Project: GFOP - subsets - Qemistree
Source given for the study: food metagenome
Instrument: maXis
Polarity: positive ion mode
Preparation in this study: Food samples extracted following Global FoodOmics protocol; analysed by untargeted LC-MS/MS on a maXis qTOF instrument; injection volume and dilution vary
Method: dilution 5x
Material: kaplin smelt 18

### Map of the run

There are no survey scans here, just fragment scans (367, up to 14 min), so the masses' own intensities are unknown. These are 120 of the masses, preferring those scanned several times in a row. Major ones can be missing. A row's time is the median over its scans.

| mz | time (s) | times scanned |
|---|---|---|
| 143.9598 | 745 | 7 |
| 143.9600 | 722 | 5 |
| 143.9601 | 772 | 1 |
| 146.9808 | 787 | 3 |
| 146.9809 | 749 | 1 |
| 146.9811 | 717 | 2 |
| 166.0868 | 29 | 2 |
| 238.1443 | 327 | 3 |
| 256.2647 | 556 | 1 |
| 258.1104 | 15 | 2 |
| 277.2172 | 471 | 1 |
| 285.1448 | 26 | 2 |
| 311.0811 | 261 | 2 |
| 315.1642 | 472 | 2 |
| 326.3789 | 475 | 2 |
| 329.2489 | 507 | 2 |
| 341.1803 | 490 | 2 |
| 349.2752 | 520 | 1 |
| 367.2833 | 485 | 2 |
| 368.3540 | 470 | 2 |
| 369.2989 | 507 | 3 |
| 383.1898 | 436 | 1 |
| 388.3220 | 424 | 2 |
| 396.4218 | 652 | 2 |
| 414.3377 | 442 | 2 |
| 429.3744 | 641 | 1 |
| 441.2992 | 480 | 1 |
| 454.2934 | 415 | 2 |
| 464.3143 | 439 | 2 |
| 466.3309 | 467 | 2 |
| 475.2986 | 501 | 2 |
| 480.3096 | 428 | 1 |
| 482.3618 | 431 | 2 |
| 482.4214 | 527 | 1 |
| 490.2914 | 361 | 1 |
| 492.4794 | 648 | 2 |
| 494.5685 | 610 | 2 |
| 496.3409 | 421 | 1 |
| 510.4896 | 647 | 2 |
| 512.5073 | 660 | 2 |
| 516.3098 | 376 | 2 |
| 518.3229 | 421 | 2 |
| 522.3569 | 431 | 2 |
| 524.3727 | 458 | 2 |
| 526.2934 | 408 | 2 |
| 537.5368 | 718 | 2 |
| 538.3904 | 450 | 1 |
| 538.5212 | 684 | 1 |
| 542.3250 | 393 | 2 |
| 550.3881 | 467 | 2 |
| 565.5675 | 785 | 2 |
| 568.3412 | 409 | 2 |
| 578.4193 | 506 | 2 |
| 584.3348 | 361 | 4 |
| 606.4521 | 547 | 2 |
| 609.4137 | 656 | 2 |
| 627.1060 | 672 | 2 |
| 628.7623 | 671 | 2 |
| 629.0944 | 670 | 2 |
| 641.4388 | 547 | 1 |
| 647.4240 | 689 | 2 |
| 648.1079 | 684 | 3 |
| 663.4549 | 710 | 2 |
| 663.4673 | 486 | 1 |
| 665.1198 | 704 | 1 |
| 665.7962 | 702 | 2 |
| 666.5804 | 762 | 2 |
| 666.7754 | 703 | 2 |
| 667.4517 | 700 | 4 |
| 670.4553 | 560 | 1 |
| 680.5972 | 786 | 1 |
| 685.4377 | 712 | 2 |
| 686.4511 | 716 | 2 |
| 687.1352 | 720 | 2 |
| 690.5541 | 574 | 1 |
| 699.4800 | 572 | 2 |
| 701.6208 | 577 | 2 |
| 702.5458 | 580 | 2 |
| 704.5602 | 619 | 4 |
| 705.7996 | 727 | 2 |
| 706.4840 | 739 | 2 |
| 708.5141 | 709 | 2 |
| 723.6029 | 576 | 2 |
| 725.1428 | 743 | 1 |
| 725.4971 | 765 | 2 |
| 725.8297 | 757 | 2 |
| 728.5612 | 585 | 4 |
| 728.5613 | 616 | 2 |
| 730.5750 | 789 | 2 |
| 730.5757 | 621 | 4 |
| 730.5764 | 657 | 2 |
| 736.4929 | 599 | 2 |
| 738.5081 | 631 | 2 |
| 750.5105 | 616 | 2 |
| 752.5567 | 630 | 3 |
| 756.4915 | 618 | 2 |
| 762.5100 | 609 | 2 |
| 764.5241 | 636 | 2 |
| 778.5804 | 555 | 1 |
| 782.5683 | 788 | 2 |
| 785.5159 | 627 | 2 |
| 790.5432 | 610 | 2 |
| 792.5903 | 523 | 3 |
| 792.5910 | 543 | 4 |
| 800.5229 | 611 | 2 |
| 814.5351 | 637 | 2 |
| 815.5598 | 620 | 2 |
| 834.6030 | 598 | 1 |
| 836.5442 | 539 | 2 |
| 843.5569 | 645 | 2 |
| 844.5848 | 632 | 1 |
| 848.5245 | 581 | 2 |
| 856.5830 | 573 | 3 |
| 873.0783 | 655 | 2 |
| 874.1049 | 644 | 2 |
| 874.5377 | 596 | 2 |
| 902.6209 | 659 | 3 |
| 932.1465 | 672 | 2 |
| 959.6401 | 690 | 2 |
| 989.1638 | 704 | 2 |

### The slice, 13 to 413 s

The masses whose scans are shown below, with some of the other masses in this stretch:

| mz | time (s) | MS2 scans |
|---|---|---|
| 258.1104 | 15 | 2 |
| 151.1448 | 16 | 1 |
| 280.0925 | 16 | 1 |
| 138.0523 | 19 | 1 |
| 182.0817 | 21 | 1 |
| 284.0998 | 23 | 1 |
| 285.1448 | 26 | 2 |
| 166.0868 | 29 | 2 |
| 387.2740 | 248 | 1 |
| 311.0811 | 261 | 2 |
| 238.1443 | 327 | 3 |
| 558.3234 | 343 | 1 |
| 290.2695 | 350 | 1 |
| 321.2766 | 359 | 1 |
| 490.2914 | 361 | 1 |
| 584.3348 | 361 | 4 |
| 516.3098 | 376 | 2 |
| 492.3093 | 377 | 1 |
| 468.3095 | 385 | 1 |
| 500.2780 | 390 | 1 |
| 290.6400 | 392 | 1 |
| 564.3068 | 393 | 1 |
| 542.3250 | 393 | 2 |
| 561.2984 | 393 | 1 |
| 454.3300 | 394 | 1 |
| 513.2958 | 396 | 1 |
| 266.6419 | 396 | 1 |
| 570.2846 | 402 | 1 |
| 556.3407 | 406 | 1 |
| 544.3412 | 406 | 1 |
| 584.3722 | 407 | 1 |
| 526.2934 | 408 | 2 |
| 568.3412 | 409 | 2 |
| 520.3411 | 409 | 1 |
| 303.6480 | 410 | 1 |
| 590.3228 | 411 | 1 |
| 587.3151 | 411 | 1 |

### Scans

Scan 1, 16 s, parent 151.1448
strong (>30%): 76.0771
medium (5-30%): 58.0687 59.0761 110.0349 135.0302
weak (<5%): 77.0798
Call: Tentative composition C6H19N2O2+. The call may need more than this one scan. Confidence 0.84.
Annotated peaks:
76.0771 C3H10NO+ loss of C3H9NO

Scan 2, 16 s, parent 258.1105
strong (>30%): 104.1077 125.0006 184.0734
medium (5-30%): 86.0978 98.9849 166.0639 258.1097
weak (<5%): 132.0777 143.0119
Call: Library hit: Glycero-3-phosphocholine; C8H20NO6P; [M+H]+; C[N+](C)(C)CCOP(=O)([O-])OCC(O)CO. A positional isomer or stereoisomer could give the same spectrum. (Lipids and lipid-like molecules / Glycerophospholipids).
Annotated peaks:
258.1097 C8H21NO6P+ precursor
166.0639 C5H13NO3P+ (piece *P(=O)([O-])OCC[N+](C)(C)C)
125.0006 C2H6O4P+
104.1077 C5H14NO+ choline
98.9849 H4O4P+
86.0978 C5H12N+

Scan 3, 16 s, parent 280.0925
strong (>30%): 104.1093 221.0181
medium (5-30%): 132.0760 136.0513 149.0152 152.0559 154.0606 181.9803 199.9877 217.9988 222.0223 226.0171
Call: Appears at about the same time as scan 2, and the two masses fit one molecule, C8H20NO6P, as [M+H]+ there and [M+Na]+ here. So this ion is probably C8H20NNaO6P+.

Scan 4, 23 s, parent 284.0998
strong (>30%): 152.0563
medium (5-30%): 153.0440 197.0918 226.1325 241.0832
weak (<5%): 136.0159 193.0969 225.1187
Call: Tentatively Guanosine, Nc1nc2c(ncn2C2OC(CO)C(O)C2O)c(=O)[nH]1 or a related isomer (C10H13N5O5, [M+H]+). Confidence 0.50.
Annotated peaks:
197.0918 C7H11N5O2+•
152.0563 C4H10NO5+
Ranked candidates for C10H13N5O5 [M+H]+:
Guanosine, Nc1nc2c(ncn2C2OC(CO)C(O)C2O)c(=O)[nH]1, p=0.09
Nc1[nH]c(=O)nc2c1ncn2C1(O)C(O)COC1CO, p=0.04
other, p=0.87

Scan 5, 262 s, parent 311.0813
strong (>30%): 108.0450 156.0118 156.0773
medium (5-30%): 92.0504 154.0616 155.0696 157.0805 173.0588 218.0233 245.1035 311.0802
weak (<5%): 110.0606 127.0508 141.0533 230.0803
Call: [M+H]+ of C12H14N4O4S, probably Sulfadimethoxine, COc1cc(NS(=O)(=O)c2ccc(N)cc2)nc(OC)n1. Confidence 0.79. Class: Benzene and substituted derivatives.
Annotated peaks:
311.0802 C12H15N4O4S+ precursor
245.1035 C12H13N4O2+ loss of H2O2S
218.0233 C6H8N3O4S+ (piece *S(=O)(=O)Nc1cc(OC)nc(OC)n1)
156.0773 C6H10N3O2+ (piece *Nc1cc(OC)nc(OC)n1)
156.0118 C6H6NO2S+ (piece *S(=O)(=O)c1ccc(N)cc1)
154.0616 C6H8N3O2+ (piece *Nc1cc(OC)nc(OC)n1)
108.0450 C6H6NO+
92.0504 C6H6N+ (piece *c1ccc(N)cc1)
Ranked candidates for C12H14N4O4S [M+H]+:
Sulfadimethoxine, COc1cc(NS(=O)(=O)c2ccc(N)cc2)nc(OC)n1, p=0.79
sulphamoprine, COc1cc(OC)nc(NS(=O)(=O)c2ccc(N)cc2)n1, p=0.09
Sulfadoxine, COc1ncnc(NS(=O)(=O)c2ccc(N)cc2)c1OC, p=0.05
other, p=0.07

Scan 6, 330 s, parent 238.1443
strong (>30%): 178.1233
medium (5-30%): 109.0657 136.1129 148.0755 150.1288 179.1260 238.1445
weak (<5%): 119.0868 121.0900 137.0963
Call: Likely formula C13H19NO3 ([M+H]+, ion C13H20NO3+). Confidence 0.86.
Annotated peaks:
238.1445 C13H20NO3+ precursor
178.1233 C11H16NO+ loss of C2H4O2
150.1288 C10H16N+ loss of C3H4O3
136.1129 C9H14N+
109.0657 C7H9O+

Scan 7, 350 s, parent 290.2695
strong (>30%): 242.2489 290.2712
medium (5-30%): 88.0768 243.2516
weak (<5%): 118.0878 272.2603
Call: Likely formula C16H35NO3 ([M+H]+, ion C16H36NO3+). Confidence 0.81. Class: Organonitrogen compounds.
Annotated peaks:
290.2712 C16H36NO3+ precursor
272.2603 C16H34NO2+ loss of H2O
242.2489 C15H32NO+ loss of CH4O2
118.0878 C5H12NO2+
88.0768 C4H10NO+
Ranked candidates for C16H35NO3 [M+H]+:
N,N-bis(2-hydroxyethyl)dodecan-1-amine oxide, CCCCCCCCCCCC[N+]([O-])(CCO)CCO, p=0.46
other, p=0.54

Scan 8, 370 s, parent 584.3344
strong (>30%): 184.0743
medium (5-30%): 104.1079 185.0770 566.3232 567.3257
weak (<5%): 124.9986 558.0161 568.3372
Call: By mass alone: 104.1079 C5H14NO+. Tentative formulas, best first: C32H46N3O7+, score 0.37. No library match.

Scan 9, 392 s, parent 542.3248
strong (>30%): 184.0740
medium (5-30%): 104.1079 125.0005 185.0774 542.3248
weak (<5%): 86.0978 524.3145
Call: LPC 20:5, C28H48NO7P, [M+H]+; lysophosphatidylcholine by its class-specific fragments.
Annotated peaks:
542.3248 C28H49NO7P+ precursor
524.3145 C28H47NO6P+ loss of H2O
125.0005 C2H6O4P+
104.1079 C5H14NO+

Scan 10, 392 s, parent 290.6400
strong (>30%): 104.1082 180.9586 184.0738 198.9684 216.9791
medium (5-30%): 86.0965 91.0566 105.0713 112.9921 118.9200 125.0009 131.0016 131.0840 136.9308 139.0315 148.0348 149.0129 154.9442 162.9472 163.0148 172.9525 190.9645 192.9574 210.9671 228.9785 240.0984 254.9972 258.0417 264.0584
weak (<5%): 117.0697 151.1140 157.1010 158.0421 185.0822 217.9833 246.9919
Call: By mass alone: 86.0965 C5H12N+. No confident formula. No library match.

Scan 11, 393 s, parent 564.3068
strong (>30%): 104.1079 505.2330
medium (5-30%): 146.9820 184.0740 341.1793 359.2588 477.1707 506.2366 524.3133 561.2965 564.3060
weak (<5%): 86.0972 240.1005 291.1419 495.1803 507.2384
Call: Elutes with scan 9, and the two masses fit one molecule, C28H48NO7P, as [M+H]+ there and [M+Na]+ here. Probably LPC 20:5, C28H48NO7P, as [M+Na]+. This ion alone may not settle the call. Confidence 0.77.
Annotated peaks:
564.3060 C28H48NNaO7P+ precursor
505.2330 C25H39NaO7P+ loss of C3H9N
146.9820 C2H5NaO4P+
104.1079 C5H14NO+

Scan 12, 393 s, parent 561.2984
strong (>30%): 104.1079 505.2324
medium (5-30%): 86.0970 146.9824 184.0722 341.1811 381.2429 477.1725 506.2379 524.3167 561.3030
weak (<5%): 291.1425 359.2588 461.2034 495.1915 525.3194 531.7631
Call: By mass alone: 104.1079 C5H14NO+, 86.0970 C5H12N+. No confident formula. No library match.

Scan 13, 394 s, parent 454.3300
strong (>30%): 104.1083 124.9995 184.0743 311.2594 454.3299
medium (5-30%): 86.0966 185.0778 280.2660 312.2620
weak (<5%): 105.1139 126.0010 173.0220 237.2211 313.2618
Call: Probably LPC O-14:0, C22H48NO6P, as [M+H]+. Confidence 0.78.
Annotated peaks:
454.3299 C22H49NO6P+ precursor
311.2594 C19H35O3+
104.1083 C5H14NO+
86.0966 C5H12N+

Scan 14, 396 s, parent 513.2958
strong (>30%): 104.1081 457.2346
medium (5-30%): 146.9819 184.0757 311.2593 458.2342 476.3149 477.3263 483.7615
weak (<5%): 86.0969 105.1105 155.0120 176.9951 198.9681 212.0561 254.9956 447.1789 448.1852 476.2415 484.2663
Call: Neutral losses: C4H8 to 457.2346. By mass alone: 104.1081 C5H14NO+. No confident formula. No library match.

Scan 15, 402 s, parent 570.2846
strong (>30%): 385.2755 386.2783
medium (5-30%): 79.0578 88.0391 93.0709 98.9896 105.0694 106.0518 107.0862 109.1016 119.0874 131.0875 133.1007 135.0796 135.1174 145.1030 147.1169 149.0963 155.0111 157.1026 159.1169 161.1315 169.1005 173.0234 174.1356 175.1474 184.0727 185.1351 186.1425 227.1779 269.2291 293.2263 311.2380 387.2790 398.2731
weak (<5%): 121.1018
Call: Tentatively the lipid LPS 22:6 (C28H44NO9P, [M+H]+). Confidence 0.59.
Annotated peaks:
398.2731 C25H36NO3+
293.2263 C15H34O3P+
269.2291 C20H29+
169.1005 C6H18O3P+
159.1169 C12H15+
157.1026 C12H13+
155.0111 C3H8O5P+
149.0963 C10H13O+
147.1169 C11H15+
145.1030 C11H13+
135.1174 C10H15+
121.1018 C9H13+
109.1016 C8H13+
107.0862 C8H11+
93.0709 C7H9+
88.0391 C3H6NO2+

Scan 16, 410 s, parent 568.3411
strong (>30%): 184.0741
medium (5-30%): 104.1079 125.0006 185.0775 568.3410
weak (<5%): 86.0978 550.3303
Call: lysophosphatidylcholine; LPC 22:6; C30H50NO7P; [M+H]+. The chain is known only by its carbons and double bonds.
Annotated peaks:
568.3410 C30H51NO7P+ precursor
550.3303 C30H49NO6P+ loss of H2O
125.0006 C2H6O4P+
104.1079 C5H14NO+
86.0978 C5H12N+

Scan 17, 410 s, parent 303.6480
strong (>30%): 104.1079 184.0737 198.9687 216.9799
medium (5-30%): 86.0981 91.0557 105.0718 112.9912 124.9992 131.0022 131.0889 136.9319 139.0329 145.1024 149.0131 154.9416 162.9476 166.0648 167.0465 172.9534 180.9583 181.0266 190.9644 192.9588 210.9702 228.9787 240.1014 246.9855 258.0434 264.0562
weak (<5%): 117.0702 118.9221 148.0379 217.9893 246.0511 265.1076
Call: No confident formula. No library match.

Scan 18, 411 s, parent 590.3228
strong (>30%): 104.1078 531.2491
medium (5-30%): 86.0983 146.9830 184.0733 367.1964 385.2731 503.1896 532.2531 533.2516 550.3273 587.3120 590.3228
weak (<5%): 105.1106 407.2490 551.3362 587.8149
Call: Appears at about the same time as scan 16, and together they fit one molecule, C30H50NO7P, as [M+H]+ there and [M+Na]+ here. Tentatively the lipid LPC 22:6 (C30H50NO7P, [M+Na]+). Confidence 0.61.
Annotated peaks:
590.3228 C30H50NNaO7P+ precursor
531.2491 C27H41NaO7P+ loss of C3H9N
146.9830 C2H5NaO4P+
104.1078 C5H14NO+

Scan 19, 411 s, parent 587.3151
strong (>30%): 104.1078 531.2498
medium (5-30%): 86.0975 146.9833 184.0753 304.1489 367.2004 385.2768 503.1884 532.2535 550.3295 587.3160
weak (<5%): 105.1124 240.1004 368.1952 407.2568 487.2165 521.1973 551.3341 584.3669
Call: By mass alone: 104.1078 C5H14NO+, 86.0975 C5H12N+. No confident formula. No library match.

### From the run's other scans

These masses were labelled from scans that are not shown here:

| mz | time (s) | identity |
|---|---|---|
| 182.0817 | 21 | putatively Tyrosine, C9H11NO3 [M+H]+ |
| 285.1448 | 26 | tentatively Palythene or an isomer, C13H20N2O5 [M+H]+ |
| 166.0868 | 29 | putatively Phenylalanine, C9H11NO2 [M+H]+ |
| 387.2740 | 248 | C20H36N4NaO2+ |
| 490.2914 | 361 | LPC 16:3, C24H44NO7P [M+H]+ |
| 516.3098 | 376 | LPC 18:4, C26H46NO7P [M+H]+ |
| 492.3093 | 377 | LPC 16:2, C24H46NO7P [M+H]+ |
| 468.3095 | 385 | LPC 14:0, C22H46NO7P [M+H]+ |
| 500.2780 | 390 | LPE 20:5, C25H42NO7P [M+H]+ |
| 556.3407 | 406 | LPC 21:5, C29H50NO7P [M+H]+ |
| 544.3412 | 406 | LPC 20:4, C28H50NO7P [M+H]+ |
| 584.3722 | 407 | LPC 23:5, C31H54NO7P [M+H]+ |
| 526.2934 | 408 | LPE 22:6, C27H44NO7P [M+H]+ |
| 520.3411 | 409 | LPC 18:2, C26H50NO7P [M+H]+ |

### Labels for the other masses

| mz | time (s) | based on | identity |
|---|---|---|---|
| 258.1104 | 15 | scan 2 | putatively Glycero-3-phosphocholine, C8H20NO6P [M+H]+ |
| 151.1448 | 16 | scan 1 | tentatively C6H19N2O2+ |
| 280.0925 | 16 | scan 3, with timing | probably [M+Na]+ of the molecule that gives 258.1104 (putatively Glycero-3-phosphocholine) |
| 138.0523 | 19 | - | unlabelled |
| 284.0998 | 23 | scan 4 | tentatively Guanosine or an isomer, C10H13N5O5 [M+H]+ |
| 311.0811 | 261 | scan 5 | likely Sulfadimethoxine, C12H14N4O4S [M+H]+, often an added standard |
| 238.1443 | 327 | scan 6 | probably C13H19NO3 [M+H]+ |
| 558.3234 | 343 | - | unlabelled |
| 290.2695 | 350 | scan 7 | probably C16H35NO3 [M+H]+ |
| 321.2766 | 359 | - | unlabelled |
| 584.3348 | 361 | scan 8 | unlabelled |
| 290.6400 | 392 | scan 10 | unlabelled |
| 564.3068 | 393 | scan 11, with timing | probably [M+Na]+ of the molecule that gives 542.3250 (LPC 20:5) |
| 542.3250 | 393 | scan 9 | LPC 20:5, C28H48NO7P [M+H]+ |
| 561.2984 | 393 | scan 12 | unlabelled |
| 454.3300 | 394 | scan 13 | likely LPC O-14:0, C22H48NO6P [M+H]+ |
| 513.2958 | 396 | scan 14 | unlabelled |
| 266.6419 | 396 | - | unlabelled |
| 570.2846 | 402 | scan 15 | tentatively LPS 22:6, C28H44NO9P [M+H]+ |
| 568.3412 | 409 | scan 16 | LPC 22:6, C30H50NO7P [M+H]+ |
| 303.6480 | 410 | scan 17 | unlabelled |
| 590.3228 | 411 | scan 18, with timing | probably [M+Na]+ of the molecule that gives 568.3412 (LPC 22:6) |
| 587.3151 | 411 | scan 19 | unlabelled |

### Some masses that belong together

- At 15 s, 2 masses probably come from one molecule, putatively Glycero-3-phosphocholine (C8H20NO6P): 258.1104 [M+H]+ and 280.0925 [M+Na]+.
- At 393 s, 2 masses probably come from one molecule, LPC 20:5 (C28H48NO7P): 542.3250 [M+H]+ and 564.3068 [M+Na]+.
- At 409 s, 2 masses probably come from one molecule, LPC 22:6 (C30H50NO7P): 568.3412 [M+H]+ and 590.3228 [M+Na]+.